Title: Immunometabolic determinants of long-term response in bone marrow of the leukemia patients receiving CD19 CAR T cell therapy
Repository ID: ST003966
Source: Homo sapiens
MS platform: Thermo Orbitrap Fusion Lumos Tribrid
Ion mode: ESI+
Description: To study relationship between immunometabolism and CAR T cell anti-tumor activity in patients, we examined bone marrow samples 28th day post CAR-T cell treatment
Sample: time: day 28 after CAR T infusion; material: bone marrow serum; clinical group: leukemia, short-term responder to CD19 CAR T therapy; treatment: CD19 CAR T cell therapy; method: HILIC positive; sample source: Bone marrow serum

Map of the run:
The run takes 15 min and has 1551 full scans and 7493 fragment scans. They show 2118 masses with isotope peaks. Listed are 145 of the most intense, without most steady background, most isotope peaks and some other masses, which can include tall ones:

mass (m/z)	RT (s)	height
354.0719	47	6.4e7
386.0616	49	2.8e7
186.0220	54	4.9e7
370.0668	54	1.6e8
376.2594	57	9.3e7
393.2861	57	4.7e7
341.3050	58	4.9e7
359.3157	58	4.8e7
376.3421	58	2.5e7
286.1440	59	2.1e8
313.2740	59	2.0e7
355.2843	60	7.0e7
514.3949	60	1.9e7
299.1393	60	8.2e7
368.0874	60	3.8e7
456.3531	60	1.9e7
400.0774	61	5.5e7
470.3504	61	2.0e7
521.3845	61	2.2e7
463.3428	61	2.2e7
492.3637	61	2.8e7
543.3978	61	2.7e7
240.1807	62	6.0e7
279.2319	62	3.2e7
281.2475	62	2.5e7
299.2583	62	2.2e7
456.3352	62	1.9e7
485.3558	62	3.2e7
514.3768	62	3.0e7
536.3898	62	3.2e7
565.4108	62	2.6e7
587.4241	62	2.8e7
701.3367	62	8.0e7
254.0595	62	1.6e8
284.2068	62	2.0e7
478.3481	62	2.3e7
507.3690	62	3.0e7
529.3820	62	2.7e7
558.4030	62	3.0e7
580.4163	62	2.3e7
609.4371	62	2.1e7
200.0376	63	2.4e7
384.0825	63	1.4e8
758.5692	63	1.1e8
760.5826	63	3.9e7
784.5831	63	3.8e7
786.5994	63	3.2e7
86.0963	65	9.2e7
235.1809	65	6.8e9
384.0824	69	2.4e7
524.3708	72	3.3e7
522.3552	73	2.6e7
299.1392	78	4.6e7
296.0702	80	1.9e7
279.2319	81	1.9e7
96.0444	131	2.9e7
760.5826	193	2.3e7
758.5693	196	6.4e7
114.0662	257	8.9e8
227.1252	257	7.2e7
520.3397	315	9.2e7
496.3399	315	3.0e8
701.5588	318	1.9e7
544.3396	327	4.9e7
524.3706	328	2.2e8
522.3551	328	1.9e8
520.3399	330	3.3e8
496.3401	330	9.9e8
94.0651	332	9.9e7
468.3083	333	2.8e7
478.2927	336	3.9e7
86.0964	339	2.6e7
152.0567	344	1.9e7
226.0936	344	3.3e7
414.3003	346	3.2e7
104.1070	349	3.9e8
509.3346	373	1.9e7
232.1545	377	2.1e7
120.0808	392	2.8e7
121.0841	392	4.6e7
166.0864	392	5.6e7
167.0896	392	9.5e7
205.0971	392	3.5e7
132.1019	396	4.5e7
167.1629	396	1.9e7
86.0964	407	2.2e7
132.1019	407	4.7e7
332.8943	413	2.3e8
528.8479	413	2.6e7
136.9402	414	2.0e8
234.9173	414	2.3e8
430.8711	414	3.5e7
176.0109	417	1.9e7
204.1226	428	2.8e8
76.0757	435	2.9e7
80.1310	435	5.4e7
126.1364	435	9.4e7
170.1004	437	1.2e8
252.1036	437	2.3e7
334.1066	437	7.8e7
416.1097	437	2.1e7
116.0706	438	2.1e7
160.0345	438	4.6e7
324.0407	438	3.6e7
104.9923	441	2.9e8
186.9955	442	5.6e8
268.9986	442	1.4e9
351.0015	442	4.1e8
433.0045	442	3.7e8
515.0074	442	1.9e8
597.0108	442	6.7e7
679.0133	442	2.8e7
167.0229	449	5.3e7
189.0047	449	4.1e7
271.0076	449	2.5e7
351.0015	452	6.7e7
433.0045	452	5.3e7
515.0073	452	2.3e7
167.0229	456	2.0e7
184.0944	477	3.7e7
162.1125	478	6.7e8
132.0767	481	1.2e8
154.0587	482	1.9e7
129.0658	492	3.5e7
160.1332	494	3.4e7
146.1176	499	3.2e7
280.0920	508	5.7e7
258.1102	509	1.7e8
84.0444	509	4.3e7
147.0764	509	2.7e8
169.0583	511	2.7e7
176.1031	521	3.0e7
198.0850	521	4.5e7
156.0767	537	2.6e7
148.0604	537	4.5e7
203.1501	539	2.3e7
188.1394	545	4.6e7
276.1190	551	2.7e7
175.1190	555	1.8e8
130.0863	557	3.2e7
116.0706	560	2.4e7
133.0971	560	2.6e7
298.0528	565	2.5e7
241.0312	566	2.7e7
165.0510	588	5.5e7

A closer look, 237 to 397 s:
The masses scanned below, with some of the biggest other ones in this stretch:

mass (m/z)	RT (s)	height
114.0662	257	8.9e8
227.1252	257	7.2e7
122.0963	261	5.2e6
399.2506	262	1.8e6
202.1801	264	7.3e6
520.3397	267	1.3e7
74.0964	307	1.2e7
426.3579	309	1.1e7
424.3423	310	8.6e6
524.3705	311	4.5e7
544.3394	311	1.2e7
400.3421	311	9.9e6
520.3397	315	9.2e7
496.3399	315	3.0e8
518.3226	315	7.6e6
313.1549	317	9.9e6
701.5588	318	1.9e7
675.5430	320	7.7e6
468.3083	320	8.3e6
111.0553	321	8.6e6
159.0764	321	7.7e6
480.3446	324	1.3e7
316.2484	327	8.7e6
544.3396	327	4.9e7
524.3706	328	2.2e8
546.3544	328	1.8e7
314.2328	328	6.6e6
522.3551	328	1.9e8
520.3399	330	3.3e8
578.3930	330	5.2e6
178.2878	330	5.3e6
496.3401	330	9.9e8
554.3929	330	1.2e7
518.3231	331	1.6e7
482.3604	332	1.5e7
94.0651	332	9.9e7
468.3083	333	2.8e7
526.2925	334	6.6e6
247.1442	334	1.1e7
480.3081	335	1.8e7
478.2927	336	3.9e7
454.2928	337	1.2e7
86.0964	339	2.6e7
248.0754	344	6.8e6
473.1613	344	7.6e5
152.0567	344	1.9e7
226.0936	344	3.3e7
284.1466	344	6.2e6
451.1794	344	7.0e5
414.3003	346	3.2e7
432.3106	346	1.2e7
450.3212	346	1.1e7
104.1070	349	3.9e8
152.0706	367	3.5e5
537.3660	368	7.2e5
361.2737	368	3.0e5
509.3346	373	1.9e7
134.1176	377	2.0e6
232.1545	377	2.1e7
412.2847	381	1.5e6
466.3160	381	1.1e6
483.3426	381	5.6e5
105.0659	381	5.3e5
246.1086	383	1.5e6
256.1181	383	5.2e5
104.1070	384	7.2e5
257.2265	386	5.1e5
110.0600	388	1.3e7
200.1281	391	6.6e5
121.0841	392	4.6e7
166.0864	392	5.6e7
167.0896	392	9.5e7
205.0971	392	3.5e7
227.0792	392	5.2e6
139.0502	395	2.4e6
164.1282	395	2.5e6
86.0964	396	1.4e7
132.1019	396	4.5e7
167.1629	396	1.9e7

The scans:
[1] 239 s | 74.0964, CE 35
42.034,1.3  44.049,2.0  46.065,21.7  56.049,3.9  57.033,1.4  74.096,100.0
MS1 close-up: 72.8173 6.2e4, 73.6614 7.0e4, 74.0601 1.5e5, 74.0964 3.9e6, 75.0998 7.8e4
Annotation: Ion formula C4H12N+; adduct and structure open. Class: Organonitrogen compounds. May be an in-source fragment.
Fragment ions: m/z 44.049 C2H6N+ loss of C2H6 | m/z 46.065 C2H8N+ loss of C2H4 | m/z 74.096 C4H12N+ (precursor)

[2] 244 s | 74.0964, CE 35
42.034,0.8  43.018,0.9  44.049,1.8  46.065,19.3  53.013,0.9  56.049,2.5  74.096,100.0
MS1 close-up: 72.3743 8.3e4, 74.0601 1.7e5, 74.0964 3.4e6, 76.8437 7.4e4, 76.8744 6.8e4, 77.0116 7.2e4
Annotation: Ion formula C4H12N+; adduct and structure open. Class: Organonitrogen compounds. May be an in-source fragment.
Fragment ions: m/z 44.049 C2H6N+ loss of C2H6 | m/z 46.065 C2H8N+ loss of C2H4 | m/z 74.096 C4H12N+ (precursor)

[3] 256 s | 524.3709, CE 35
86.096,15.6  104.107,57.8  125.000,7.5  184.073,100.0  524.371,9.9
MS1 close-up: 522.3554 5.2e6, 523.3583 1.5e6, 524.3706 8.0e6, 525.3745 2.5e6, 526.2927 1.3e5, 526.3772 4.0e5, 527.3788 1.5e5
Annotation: Level 3: LPC 18:0 | C26H54NO7P | [M+H]+.
Fragment ions: m/z 86.096 C5H12N+ | m/z 104.107 C5H14NO+ | m/z 125.000 C2H6O4P+ | m/z 184.073 C5H15NO4P+ | m/z 524.371 C26H55NO7P+ (precursor)

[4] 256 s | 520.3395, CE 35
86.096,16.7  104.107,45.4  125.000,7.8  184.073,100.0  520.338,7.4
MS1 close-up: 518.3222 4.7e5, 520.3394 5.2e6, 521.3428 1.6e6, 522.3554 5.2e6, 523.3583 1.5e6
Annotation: Level 3: LPC 18:2 | C26H50NO7P | [M+H]+. The chain is known only by its carbons and double bonds.
Fragment ions: m/z 86.096 C5H12N+ | m/z 104.107 C5H14NO+ | m/z 125.000 C2H6O4P+ | m/z 184.073 C5H15NO4P+ | m/z 520.338 C26H51NO7P+ (precursor)

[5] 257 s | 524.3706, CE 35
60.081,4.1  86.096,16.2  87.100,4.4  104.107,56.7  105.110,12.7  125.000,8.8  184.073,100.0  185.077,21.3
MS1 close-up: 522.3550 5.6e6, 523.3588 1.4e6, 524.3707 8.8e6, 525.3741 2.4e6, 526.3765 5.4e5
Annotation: Level 3: LPC 18:0 | C26H54NO7P | [M+H]+.
Fragment ions: m/z 60.081 C3H10N+ | m/z 86.096 C5H12N+ | m/z 104.107 C5H14NO+ | m/z 125.000 C2H6O4P+ | m/z 184.073 C5H15NO4P+

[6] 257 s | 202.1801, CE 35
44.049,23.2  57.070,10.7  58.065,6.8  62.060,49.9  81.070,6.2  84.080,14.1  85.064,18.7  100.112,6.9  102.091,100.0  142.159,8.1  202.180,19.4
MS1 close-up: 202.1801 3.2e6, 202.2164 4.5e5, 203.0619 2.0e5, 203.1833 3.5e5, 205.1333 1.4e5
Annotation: Level 2: 4-Hydroxy-1-(2-hydroxyethyl)-2,2,6,6-tetramethylpiperidine | C11H23NO2 | [M+H]+ | C(CO)N1C(C)(C)CC(O)CC1(C)C.
Fragment ions: m/z 44.049 C2H6N+ loss of C9H18O2 | m/z 57.070 C4H9+ loss of C7H15NO2 | m/z 58.065 C3H8N+ loss of C8H16O2 | m/z 62.060 C2H8NO+ loss of C9H16O | m/z 81.070 C6H9+ | m/z 84.080 C5H10N+ tetrahydropyridinium (piperidine type) | m/z 85.064 C5H9O+ loss of C6H15NO | m/z 102.091 C5H12NO+ loss of C6H12O | m/z 202.180 C11H24NO2+ (precursor)

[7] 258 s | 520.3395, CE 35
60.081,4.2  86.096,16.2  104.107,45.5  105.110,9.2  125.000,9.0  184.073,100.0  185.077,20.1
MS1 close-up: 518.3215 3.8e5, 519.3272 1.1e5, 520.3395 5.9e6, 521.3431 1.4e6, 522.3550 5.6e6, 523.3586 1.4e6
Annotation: Level 3: LPC 18:2 | C26H50NO7P | [M+H]+.
Fragment ions: m/z 60.081 C3H10N+ | m/z 86.096 C5H12N+ | m/z 104.107 C5H14NO+ | m/z 125.000 C2H6O4P+ | m/z 184.073 C5H15NO4P+

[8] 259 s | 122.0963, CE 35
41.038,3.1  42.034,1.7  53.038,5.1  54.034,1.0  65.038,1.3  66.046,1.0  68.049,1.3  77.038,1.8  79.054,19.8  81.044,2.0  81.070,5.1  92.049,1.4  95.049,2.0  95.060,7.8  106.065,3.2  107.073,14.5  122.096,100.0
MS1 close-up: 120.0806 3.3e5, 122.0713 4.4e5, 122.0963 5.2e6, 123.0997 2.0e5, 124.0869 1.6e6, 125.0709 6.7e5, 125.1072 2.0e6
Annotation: Likely formula C8H11N ([M+H]+, ion C8H12N+).
Ranked candidates for C8H11N [M+H]+: 2,4,6-Trimethylpyridine, Cc1cc(C)nc(C)c1, p=0.38 | 2,3,6-trimethylpyridine, Cc1ccc(C)c(C)n1, p=0.15 | none of these, p=0.47
Fragment ions: m/z 41.038 C3H5+ loss of C5H7N | m/z 42.034 C2H4N+ loss of C6H8 | m/z 53.038 C4H5+ loss of C4H7N | m/z 54.034 C3H4N+ loss of C5H8 | m/z 65.038 C5H5+ loss of C3H7N | m/z 68.049 C4H6N+ loss of C4H6 | m/z 77.038 C6H5+ loss of C2H7N | m/z 79.054 C6H7+ loss of C2H5N | m/z 81.070 C6H9+ loss of C2H3N | m/z 92.049 C6H6N+ loss of C2H6 | m/z 106.065 C7H8N+ loss of CH4 | m/z 107.073 C7H9N+• | m/z 122.096 C8H12N+ (precursor)

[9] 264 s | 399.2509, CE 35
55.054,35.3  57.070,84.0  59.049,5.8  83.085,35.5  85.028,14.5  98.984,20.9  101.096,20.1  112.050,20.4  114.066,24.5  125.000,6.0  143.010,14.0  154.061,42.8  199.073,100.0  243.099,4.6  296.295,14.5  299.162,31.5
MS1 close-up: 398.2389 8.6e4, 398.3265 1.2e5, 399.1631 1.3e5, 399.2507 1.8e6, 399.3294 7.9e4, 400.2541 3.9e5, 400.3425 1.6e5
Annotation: Tentatively Tri(butoxyethyl)phosphate, CCCCOCCOP(=O)(OCCOCCCC)OCCOCCCC (C18H39O7P, [M+H]+). Class: Organic phosphoric acids and derivatives.
Ranked candidates for C18H39O7P [M+H]+: Tri(butoxyethyl)phosphate, CCCCOCCOP(=O)(OCCOCCCC)OCCOCCCC, p=0.53 | none of these, p=0.47
Fragment ions: m/z 55.054 C4H7+ | m/z 57.070 C4H9+ | m/z 59.049 C3H7O+ | m/z 83.085 C6H11+ | m/z 85.028 C4H5O2+ | m/z 98.984 H4O4P+ | m/z 101.096 C6H13O+ | m/z 125.000 C2H6O4P+ | m/z 143.010 C2H8O5P+ | m/z 199.073 C6H16O5P+ | m/z 243.099 C8H20O6P+ loss of C10H20O

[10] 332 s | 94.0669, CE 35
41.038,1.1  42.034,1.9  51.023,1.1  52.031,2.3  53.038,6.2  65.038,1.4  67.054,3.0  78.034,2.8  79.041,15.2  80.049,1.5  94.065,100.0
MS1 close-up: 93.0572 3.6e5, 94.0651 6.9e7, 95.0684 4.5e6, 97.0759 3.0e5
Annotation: Fragments with one fitting formula: 53.038 C4H5+, 51.023 C4H3+, 42.034 C2H4N+, 41.038 C3H5+.

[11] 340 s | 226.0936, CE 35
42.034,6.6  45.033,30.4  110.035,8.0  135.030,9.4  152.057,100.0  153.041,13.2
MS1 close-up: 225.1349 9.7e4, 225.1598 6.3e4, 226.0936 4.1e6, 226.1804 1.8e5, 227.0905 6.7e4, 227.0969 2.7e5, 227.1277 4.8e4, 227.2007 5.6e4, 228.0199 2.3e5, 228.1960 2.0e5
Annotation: Acyclovir, C8H11N5O3, [M+H]+, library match (level 2). SMILES Nc1nc2c(ncn2COCCO)c(=O)[nH]1. (Imidazopyrimidines).
Fragment ions: m/z 110.035 C4H4N3O+ loss of C4H8N2O2 | m/z 135.030 C5H3N4O+ loss of C3H9NO2 | m/z 152.057 C5H6N5O+ protonated guanine | m/z 153.041 C5H5N4O2+ loss of C3H7NO

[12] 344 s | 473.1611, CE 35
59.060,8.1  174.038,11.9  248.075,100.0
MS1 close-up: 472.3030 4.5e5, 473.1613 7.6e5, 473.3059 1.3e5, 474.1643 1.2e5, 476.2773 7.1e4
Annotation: Elutes with scan 11, and the two masses fit one molecule, C8H11N5O3, as [M+H]+ there and [2M+Na]+ here. Tentatively Acyclovir, Nc1nc(O)c2ncn(COCCO)c2n1 (C8H11N5O3, [2M+Na]+). Another ion of the same compound would help confirm this.
Fragment ions: m/z 59.060 C2H7N2+ | m/z 248.075 C8H11N5NaO3+

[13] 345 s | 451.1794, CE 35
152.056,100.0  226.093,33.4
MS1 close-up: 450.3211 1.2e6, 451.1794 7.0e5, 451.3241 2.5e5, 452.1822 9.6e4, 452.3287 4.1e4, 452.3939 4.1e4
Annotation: Comes out with scan 11, and together they fit one molecule, C8H11N5O3, as [M+H]+ there and [2M+H]+ here. Tentatively Acyclovir, Nc1nc(O)c2ncn(COCCO)c2n1 (C8H11N5O3, [2M+H]+). Another ion of the same compound would help confirm this.
Fragment ions: m/z 152.056 C5H6N5O+ | m/z 226.093 C8H12N5O3+

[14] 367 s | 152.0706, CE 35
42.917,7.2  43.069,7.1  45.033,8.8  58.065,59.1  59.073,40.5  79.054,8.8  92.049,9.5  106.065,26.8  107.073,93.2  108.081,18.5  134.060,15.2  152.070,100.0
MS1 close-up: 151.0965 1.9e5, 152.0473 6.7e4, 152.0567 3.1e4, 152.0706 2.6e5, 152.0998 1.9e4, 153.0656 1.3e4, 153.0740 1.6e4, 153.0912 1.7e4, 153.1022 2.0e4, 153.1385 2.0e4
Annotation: Likely formula C8H9NO2 ([M+H]+, ion C8H10NO2+). Class: Pyridines and derivatives.
Fragment ions: m/z 45.033 C2H5O+ loss of C6H5NO | m/z 79.054 C6H7+ loss of C2H3NO2 | m/z 92.049 C6H6N+ loss of C2H4O2 | m/z 106.065 C7H8N+ loss of CH2O2 | m/z 107.073 C7H9N+• | m/z 108.081 C7H10N+ loss of CO2 | m/z 134.060 C8H8NO+ loss of H2O | m/z 152.070 C8H10NO2+ (precursor)

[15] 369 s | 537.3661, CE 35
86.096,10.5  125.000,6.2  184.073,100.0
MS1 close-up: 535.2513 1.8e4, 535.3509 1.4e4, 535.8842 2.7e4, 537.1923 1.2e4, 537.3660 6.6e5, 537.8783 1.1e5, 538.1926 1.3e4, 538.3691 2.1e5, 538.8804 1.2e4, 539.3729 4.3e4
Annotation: Ion formula C26H54N2O7P+; adduct and structure open.
Fragment ions: m/z 86.096 C5H12N+ | m/z 125.000 C2H6O4P+ | m/z 184.073 C5H15NO4P+

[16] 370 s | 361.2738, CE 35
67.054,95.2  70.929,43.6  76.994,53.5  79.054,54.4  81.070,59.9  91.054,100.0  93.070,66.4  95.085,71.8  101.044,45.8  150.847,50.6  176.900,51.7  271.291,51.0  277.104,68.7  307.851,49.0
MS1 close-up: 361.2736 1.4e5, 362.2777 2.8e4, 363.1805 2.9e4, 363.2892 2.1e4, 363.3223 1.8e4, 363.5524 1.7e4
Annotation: Ion formula C23H37O3+; adduct and structure open.
Ranked candidates for C23H40O5 [M+H-2H2O]+: Pimilprost, CCCCC(C)CC(O)C=CC1C(O)CC2CC(CCOCC(=O)OC)CC21, p=0.15 | none of these, p=0.85
Fragment ions: m/z 67.054 C5H7+ | m/z 79.054 C6H7+ | m/z 81.070 C6H9+ | m/z 91.054 C7H7+ | m/z 93.070 C7H9+ | m/z 95.085 C7H11+

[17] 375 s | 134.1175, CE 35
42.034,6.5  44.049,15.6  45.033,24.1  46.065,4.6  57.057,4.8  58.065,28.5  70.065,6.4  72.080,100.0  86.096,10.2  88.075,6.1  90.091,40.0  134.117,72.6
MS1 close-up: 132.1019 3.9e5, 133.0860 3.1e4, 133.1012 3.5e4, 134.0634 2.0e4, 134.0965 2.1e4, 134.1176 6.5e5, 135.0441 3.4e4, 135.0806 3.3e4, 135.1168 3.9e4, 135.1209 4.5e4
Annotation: Ion formula C6H16NO2+; adduct and structure open.
Ranked candidates: bis(2-hydroxyethyl)-dimethylazanium, C[N+](C)(CCO)CCO as [M]+, p=0.25 | diethyl-hydroxy-(2-hydroxyethyl)azanium, CC[N+](O)(CC)CCO as [M]+, p=0.11 | Ethyl diethanolamine, CCN(CCO)CCO as [M]+, p=0.04 | none of these, p=0.60
Fragment ions: m/z 42.034 C2H4N+ | m/z 44.049 C2H6N+ loss of C4H10O2 | m/z 45.033 C2H5O+ loss of C4H11NO | m/z 46.065 C2H8N+ loss of C4H8O2 | m/z 58.065 C3H8N+ loss of C3H8O2 | m/z 70.065 C4H8N+ | m/z 72.080 C4H10N+ loss of C2H6O2 | m/z 86.096 C5H12N+ loss of CH4O2 | m/z 88.075 C4H10NO+ loss of C2H6O | m/z 90.091 C4H12NO+ loss of C2H4O | m/z 134.117 C6H16NO2+ (precursor)

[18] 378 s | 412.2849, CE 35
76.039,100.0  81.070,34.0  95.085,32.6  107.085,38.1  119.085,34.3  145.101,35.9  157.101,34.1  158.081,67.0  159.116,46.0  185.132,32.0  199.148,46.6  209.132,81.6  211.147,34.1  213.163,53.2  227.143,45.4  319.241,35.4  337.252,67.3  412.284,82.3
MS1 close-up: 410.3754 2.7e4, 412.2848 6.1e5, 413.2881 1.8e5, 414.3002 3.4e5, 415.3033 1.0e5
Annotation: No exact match. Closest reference: Glycoursodeoxycholic acid, CC(CCC(=O)NCC(=O)O)C1CCC2C3C(O)CC4CC(O)CCC4(C)C3CCC12C ([M+H-2H2O]+ 414.3003), shifted by -2.0157 (-H2). That gives C26H38NO3+. The scaffold is a hypothesis.
Fragment ions: m/z 76.039 C2H6NO2+ | m/z 81.070 C6H9+ | m/z 95.085 C7H11+ | m/z 107.085 C8H11+ | m/z 119.085 C9H11+ | m/z 145.101 C11H13+ | m/z 157.101 C12H13+ | m/z 158.081 C7H12NO3+ | m/z 159.116 C12H15+ | m/z 185.132 C14H17+ | m/z 199.148 C15H19+ | m/z 209.132 C16H17+ | m/z 211.147 C16H19+ | m/z 213.163 C16H21+ loss of C10H17NO3 | m/z 227.143 C16H19O+ loss of C10H19NO2 | m/z 319.241 C24H31+ loss of C2H7NO3 | m/z 337.252 C24H33O+ loss of C2H5NO2 | m/z 412.284 C26H38NO3+ (precursor)

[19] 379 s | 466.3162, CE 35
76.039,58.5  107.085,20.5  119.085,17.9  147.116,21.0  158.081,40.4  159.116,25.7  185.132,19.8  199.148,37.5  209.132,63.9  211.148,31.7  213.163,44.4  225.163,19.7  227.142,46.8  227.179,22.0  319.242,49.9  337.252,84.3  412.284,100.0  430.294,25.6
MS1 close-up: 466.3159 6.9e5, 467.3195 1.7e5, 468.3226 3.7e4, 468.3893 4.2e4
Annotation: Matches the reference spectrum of glycocholic acid. Formula C26H43NO6, ion [M+H]+, structure OC1CC2CC(O)CCC2(C)C2CC(O)C3(C)C(C(C)CCC(=O)NCC(=O)O)CCC3C12. Belongs to Lipids and lipid-like molecules > Steroids and steroid derivatives.
Fragment ions: m/z 76.039 C2H6NO2+ | m/z 107.085 C8H11+ | m/z 119.085 C9H11+ | m/z 147.116 C11H15+ | m/z 158.081 C7H12NO3+ from *C(C)CCC(=O)NCC(=O)O | m/z 159.116 C12H15+ | m/z 185.132 C14H17+ | m/z 199.148 C15H19+ | m/z 209.132 C16H17+ | m/z 211.148 C16H19+ | m/z 213.163 C16H21+ | m/z 225.163 C17H21+ | m/z 227.142 C16H19O+ | m/z 227.179 C17H23+ | m/z 319.242 C24H31+ | m/z 337.252 C24H33O+ | m/z 412.284 C26H38NO3+ loss of 3 H2O | m/z 430.294 C26H40NO4+ loss of 2 H2O

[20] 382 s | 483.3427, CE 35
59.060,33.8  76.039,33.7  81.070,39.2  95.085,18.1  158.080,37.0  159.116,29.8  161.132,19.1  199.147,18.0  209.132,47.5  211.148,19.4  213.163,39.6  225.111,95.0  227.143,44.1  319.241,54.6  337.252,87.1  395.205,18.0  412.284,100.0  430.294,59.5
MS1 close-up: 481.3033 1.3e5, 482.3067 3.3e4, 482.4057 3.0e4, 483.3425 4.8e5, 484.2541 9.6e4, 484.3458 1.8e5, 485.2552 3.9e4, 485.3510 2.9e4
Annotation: Appears at about the same time as scan 19, and together they fit one molecule, C26H43NO6, as [M+H]+ there and [M+NH4]+ here. [M+NH4]+ of C26H43NO6: glycocholic acid, CC(CCC(=O)NCC(=O)O)C1CCC2C3C(O)CC4CC(O)CCC4(C)C3CC(O)C12C, or an isomer much like it. Class: Steroids and steroid derivatives.
Ranked candidates for C26H43NO6 [M+NH4]+: glycocholic acid, CC(CCC(=O)NCC(=O)O)C1CCC2C3C(O)CC4CC(O)CCC4(C)C3CC(O)C12C, p=0.30 | CC(CCC(=O)NCC(=O)O)C1CCC2C3CC(O)C4CC(O)CCC4(C)C3CC(O)C12C, p=0.14 | glycohyocholic acid, CC(CCC(=O)NCC(=O)O)C1CCC2C3C(O)C(O)C4CC(O)CCC4(C)C3CCC12C, p=0.13 | CC(CCC(=O)NCC(=O)O)C1CCC2C3CC(O)C4C(O)CCCC4(C)C3CC(O)C12C, p=0.05 | none of these, p=0.38
Fragment ions: m/z 59.060 C2H7N2+ | m/z 76.039 C2H6NO2+ | m/z 81.070 C6H9+ | m/z 95.085 C7H11+ | m/z 158.080 C7H12NO3+ | m/z 159.116 C12H15+ | m/z 161.132 C12H17+ | m/z 199.147 C15H19+ | m/z 209.132 C16H17+ | m/z 211.148 C16H19+ | m/z 213.163 C16H21+ | m/z 225.111 C12H17O4+ | m/z 227.143 C16H19O+ | m/z 319.241 C24H31+ | m/z 337.252 C24H33O+ | m/z 412.284 C26H38NO3+ | m/z 430.294 C26H40NO4+ loss of 2 H2O + NH3

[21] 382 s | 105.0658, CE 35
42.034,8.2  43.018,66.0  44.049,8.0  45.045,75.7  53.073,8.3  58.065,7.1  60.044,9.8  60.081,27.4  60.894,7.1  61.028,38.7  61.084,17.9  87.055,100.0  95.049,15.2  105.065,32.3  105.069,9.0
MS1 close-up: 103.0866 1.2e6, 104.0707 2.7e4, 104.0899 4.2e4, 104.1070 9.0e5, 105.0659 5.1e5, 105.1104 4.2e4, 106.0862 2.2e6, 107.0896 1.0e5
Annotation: Likely formula C3H8N2O2 ([M+H]+, ion C3H9N2O2+).
Ranked candidates for C3H8N2O2 [M+H]+: 3-hydrazinylpropanoic acid, NNCCC(=O)O, p=0.07 | CN=NC(C)(O)O (in silico), p=0.07 | none of these, p=0.86
Fragment ions: m/z 42.034 C2H4N+ loss of CH5NO2 | m/z 43.018 C2H3O+ loss of CH6N2O | m/z 44.049 C2H6N+ loss of CH3NO2 | m/z 60.044 C2H6NO+ loss of CH3NO | m/z 61.028 C2H5O2+ loss of CH4N2 | m/z 87.055 C3H7N2O+ loss of H2O | m/z 105.065 C3H9N2O2+ (precursor)

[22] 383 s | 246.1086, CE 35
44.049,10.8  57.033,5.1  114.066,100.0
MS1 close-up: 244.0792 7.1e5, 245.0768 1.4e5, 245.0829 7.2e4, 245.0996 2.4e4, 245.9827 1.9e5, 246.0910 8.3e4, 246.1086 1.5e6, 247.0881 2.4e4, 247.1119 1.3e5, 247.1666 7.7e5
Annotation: Likely formula C9H15N3O5 ([M+H]+, ion C9H16N3O5+).
Fragment ions: m/z 44.049 C2H6N+ | m/z 57.033 C3H5O+ loss of C6H11N3O4 | m/z 114.066 C4H8N3O+ loss of C5H8O4

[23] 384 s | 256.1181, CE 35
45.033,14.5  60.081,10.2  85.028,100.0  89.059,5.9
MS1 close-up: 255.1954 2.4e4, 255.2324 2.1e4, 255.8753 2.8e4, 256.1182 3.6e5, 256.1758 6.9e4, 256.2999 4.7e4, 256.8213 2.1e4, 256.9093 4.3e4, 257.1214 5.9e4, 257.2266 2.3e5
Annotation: Tentatively 2-furoylcarnitine, C[N+](C)(C)CC(CC(=O)[O-])OC(=O)c1ccco1 (C12H17NO5, [M+H]+).
Ranked candidates for C12H17NO5 [M+H]+: 2-furoylcarnitine, C[N+](C)(C)CC(CC(=O)[O-])OC(=O)c1ccco1, p=0.62 | none of these, p=0.38
Fragment ions: m/z 45.033 C2H5O+ | m/z 60.081 C3H10N+ loss of C9H8O5 | m/z 85.028 C4H5O2+ loss of C8H13NO3 | m/z 89.059 C4H9O2+ loss of C8H9NO3

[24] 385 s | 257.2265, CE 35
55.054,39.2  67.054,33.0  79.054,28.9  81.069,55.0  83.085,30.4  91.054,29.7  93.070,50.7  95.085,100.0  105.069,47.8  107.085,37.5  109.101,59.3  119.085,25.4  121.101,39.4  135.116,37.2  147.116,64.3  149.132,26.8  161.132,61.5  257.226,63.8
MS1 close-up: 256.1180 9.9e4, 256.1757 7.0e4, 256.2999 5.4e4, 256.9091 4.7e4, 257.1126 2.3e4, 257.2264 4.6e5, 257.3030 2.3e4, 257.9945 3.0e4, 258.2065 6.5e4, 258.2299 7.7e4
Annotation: Ion formula C19H29+; adduct and structure open.
Ranked candidates: Androstane-3,17-diol, CC12CCC3C(CCC4CC(O)CCC43C)C1CCC2O as [M+H-2H2O]+, p=0.16 | CC12CCCC1C1CC=C3CC(O)CCC3(C)C1CC2 as [M+H-H2O]+, p=0.09 | CC12CCCC=C1CCC1C2CCC2(C)C(O)CCC12 as [M+H-H2O]+, p=0.09 | none of these, p=0.66
Fragment ions: m/z 55.054 C4H7+ | m/z 67.054 C5H7+ loss of C14H22 | m/z 79.054 C6H7+ loss of C13H22 | m/z 81.069 C6H9+ loss of C13H20 | m/z 83.085 C6H11+ loss of C13H18 | m/z 91.054 C7H7+ loss of C12H22 | m/z 93.070 C7H9+ loss of C12H20 | m/z 95.085 C7H11+ loss of C12H18 | m/z 105.069 C8H9+ loss of C11H20 | m/z 107.085 C8H11+ loss of C11H18 | m/z 109.101 C8H13+ loss of C11H16 | m/z 119.085 C9H11+ loss of C10H18 | m/z 121.101 C9H13+ loss of C10H16 | m/z 135.116 C10H15+ loss of C9H14 | m/z 147.116 C11H15+ loss of C8H14 | m/z 149.132 C11H17+ loss of C8H12 | m/z 161.132 C12H17+ loss of C7H12 | m/z 257.226 C19H29+ (precursor)

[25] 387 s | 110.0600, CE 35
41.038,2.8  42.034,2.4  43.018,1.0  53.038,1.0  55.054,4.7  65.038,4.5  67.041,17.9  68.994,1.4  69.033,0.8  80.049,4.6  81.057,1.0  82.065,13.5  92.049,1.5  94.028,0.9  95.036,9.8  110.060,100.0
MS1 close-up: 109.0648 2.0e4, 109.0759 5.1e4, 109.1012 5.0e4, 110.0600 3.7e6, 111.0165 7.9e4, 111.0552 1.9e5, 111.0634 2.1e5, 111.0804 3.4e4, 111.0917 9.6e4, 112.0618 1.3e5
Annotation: Ion formula C6H8NO+; adduct and structure open. Class: Pyridines and derivatives. May be an in-source fragment.
Fragment ions: m/z 41.038 C3H5+ loss of C3H3NO | m/z 42.034 C2H4N+ loss of C4H4O | m/z 43.018 C2H3O+ loss of C4H5N | m/z 53.038 C4H5+ loss of C2H3NO | m/z 55.054 C4H7+ loss of C2HNO | m/z 65.038 C5H5+ loss of CH3NO | m/z 69.033 C4H5O+ loss of C2H3N | m/z 80.049 C5H6N+ loss of CH2O | m/z 82.065 C5H8N+ loss of CO | m/z 92.049 C6H6N+ loss of H2O | m/z 94.028 C5H4NO+ loss of CH4 | m/z 95.036 C5H5NO+• | m/z 110.060 C6H8NO+ (precursor)

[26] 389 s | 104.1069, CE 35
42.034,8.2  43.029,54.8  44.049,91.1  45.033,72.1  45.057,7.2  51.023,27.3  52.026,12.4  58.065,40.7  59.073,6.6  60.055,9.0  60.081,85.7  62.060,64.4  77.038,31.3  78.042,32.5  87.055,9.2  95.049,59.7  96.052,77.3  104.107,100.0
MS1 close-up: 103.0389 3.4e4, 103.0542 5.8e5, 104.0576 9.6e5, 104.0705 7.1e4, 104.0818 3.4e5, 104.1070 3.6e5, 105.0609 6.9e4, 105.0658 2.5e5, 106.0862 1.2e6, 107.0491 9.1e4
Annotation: Ion formula C5H14NO+; adduct and structure open. Class: Organonitrogen compounds.
Fragment ions: m/z 42.034 C2H4N+ | m/z 44.049 C2H6N+ loss of C3H8O | m/z 45.033 C2H5O+ loss of C3H9N | m/z 58.065 C3H8N+ loss of C2H6O | m/z 60.081 C3H10N+ loss of C2H4O | m/z 62.060 C2H8NO+ loss of C3H6 | m/z 104.107 C5H14NO+ (precursor)

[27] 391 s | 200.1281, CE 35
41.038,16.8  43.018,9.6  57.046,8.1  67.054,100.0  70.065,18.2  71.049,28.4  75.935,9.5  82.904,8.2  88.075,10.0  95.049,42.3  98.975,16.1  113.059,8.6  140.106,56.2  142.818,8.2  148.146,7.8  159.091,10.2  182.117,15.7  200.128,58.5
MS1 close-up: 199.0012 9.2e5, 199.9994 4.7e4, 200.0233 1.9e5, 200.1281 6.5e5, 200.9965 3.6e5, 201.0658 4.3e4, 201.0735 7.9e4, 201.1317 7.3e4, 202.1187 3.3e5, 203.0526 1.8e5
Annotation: Ion formula C10H18NO3+; adduct and structure open.
Fragment ions: m/z 41.038 C3H5+ loss of C7H13NO3 | m/z 43.018 C2H3O+ loss of C8H15NO2 | m/z 67.054 C5H7+ loss of C5H11NO3 | m/z 70.065 C4H8N+ loss of C6H10O3 | m/z 71.049 C4H7O+ loss of C6H11NO2 | m/z 88.075 C4H10NO+ loss of C6H8O2 | m/z 95.049 C6H7O+ loss of C4H11NO2 | m/z 113.059 C6H9O2+ loss of C4H9NO | m/z 140.106 C8H14NO+ loss of C2H4O2 | m/z 182.117 C10H16NO2+ loss of H2O | m/z 200.128 C10H18NO3+ (precursor)

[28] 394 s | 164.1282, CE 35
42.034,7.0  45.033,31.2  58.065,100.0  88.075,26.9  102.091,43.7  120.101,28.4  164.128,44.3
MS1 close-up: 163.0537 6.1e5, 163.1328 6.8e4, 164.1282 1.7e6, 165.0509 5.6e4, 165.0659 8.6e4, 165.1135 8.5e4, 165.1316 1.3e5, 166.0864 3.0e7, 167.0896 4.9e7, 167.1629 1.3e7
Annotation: Ion formula C7H18NO3+; adduct and structure open. Class: Organonitrogen compounds.
Fragment ions: m/z 42.034 C2H4N+ | m/z 45.033 C2H5O+ loss of C5H13NO2 | m/z 58.065 C3H8N+ loss of C4H10O3 | m/z 88.075 C4H10NO+ loss of C3H8O2 | m/z 102.091 C5H12NO+ loss of C2H6O2 | m/z 120.101 C5H14NO2+ loss of C2H4O | m/z 164.128 C7H18NO3+ (precursor)

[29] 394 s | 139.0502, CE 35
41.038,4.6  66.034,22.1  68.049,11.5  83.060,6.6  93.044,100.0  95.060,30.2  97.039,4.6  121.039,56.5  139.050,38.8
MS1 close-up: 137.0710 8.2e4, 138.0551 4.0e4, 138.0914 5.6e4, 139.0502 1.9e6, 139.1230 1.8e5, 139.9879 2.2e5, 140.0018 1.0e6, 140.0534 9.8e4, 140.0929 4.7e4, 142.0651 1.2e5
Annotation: Level 2: Urocanic acid | C6H6N2O2 | [M+H]+ | n1c[nH]cc1C=CC(=O)O.
Fragment ions: m/z 41.038 C3H5+ loss of C3H2N2O2 | m/z 66.034 C4H4N+ loss of C2H3NO2 | m/z 68.049 C4H6N+ loss of C2HNO2 | m/z 93.044 C5H5N2+ loss of CH2O2 | m/z 95.060 C5H7N2+ loss of CO2 | m/z 97.039 C4H5N2O+ loss of C2H2O | m/z 121.039 C6H5N2O+ loss of H2O | m/z 139.050 C6H7N2O2+ (precursor)

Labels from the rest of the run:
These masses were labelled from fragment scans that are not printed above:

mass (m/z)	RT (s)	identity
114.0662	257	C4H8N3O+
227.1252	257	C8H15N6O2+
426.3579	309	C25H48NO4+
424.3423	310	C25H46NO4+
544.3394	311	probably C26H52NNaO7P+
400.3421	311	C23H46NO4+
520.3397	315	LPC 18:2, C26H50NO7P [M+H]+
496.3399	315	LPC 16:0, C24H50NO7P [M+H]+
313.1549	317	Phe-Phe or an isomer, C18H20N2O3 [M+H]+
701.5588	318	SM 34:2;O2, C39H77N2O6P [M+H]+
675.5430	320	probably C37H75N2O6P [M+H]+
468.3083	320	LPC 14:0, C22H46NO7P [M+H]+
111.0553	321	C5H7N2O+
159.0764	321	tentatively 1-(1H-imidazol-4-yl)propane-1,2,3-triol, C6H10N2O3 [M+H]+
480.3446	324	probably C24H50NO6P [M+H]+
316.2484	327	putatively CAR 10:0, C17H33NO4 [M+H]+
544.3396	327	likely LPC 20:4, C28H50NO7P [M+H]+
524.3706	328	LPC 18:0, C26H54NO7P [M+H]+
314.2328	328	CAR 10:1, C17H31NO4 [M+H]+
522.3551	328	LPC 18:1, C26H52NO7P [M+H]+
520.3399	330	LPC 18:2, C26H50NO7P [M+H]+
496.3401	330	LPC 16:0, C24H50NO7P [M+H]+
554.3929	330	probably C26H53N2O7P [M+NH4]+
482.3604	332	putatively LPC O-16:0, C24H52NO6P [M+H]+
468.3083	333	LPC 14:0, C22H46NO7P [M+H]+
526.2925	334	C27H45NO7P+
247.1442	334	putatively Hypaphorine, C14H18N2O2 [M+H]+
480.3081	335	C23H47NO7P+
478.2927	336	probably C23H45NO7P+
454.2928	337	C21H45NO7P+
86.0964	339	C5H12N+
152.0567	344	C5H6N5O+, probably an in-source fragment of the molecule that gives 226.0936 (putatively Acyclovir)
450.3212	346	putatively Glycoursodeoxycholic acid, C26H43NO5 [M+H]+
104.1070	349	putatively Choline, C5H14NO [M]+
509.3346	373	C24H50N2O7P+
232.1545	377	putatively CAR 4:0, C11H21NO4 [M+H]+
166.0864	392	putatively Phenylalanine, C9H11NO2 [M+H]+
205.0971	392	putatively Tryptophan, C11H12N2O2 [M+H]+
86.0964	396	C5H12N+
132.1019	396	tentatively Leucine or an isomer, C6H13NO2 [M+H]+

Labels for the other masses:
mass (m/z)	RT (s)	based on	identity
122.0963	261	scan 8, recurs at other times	probably C8H11N [M+H]+ (perhaps background, or a peak's tail)
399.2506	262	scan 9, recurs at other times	tentatively Tri(butoxyethyl)phosphate, C18H39O7P [M+H]+, usually a lab contaminant (perhaps background, or a peak's tail)
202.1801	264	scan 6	putatively 4-Hydroxy-1-(2-hydroxyethyl)-2,2,6,6-tetramethylpiperidine, C11H23NO2 [M+H]+, usually a lab contaminant
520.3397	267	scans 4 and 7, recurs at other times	LPC 18:2, C26H50NO7P [M+H]+ (perhaps background, or a peak's tail)
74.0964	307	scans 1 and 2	C4H12N+
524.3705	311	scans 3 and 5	LPC 18:0, C26H54NO7P [M+H]+
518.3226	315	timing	probably [M+Na]+ of the molecule that gives 496.3399 (LPC 16:0)
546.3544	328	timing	probably [M+Na]+ of the molecule that gives 524.3706 (LPC 18:0)
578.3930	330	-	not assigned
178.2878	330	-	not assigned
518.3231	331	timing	probably [M+Na]+ of the molecule that gives 496.3401 (LPC 16:0)
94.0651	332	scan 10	not assigned
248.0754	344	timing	probably [M+Na]+ of the molecule that gives 226.0936 (putatively Acyclovir)
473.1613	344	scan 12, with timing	probably [2M+Na]+ of the molecule that gives 226.0936 (putatively Acyclovir)
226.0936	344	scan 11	putatively Acyclovir, C8H11N5O3 [M+H]+
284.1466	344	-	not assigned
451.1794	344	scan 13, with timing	probably [2M+H]+ of the molecule that gives 226.0936 (putatively Acyclovir)
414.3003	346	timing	probably [M+H-2H2O]+ of the molecule that gives 450.3212 (putatively Glycoursodeoxycholic acid)
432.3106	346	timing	probably [M+H-H2O]+ of the molecule that gives 450.3212 (putatively Glycoursodeoxycholic acid)
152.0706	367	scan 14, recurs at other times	probably C8H9NO2 [M+H]+ (perhaps background, or a peak's tail)
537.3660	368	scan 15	C26H54N2O7P+
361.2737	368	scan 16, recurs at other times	C23H37O3+ (perhaps background, or a peak's tail)
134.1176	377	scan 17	C6H16NO2+
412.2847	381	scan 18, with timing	C26H38NO3+, probably an in-source fragment of the molecule that gives 466.3160 (putatively glycocholic acid)
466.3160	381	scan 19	putatively glycocholic acid, C26H43NO6 [M+H]+
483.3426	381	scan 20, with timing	probably [M+NH4]+ of the molecule that gives 466.3160 (putatively glycocholic acid)
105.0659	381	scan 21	probably C3H8N2O2 [M+H]+
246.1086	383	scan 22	probably C9H15N3O5 [M+H]+
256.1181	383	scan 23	tentatively 2-furoylcarnitine, C12H17NO5 [M+H]+
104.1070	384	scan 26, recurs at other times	C5H14NO+ (perhaps background, or a peak's tail)
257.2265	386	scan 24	C19H29+
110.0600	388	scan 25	C6H8NO+
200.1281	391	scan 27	C10H18NO3+
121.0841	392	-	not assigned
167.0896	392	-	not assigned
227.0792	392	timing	probably [M+Na]+ of the molecule that gives 205.0971 (putatively Tryptophan)
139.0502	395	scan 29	putatively Urocanic acid, C6H6N2O2 [M+H]+
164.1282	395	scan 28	C7H18NO3+
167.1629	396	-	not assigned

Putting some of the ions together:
- At 315 s, 2 masses probably come from one molecule, LPC 16:0 (C24H50NO7P): 496.3399 [M+H]+ and 518.3226 [M+Na]+.
- At 328 s, 2 masses probably come from one molecule, LPC 18:0 (C26H54NO7P): 524.3706 [M+H]+ and 546.3544 [M+Na]+.
- At 330 s, 2 masses probably come from one molecule, LPC 16:0 (C24H50NO7P): 496.3401 [M+H]+ and 518.3231 [M+Na]+.
- At 344 s, 5 masses probably come from one molecule, putatively Acyclovir (C8H11N5O3): 226.0936 [M+H]+, 248.0754 [M+Na]+, 451.1794 [2M+H]+, 473.1613 [2M+Na]+ and 152.0567 fragment.
- At 346 s, 3 masses probably come from one molecule, putatively Glycoursodeoxycholic acid (C26H43NO5): 450.3212 [M+H]+, 432.3106 [M+H-H2O]+ and 414.3003 [M+H-2H2O]+.
- At 381 s, 3 masses probably come from one molecule, putatively glycocholic acid (C26H43NO6): 466.3160 [M+H]+, 483.3426 [M+NH4]+ and 412.2847 fragment.
- At 392 s, 2 masses probably come from one molecule, putatively Tryptophan (C11H12N2O2): 205.0971 [M+H]+ and 227.0792 [M+Na]+.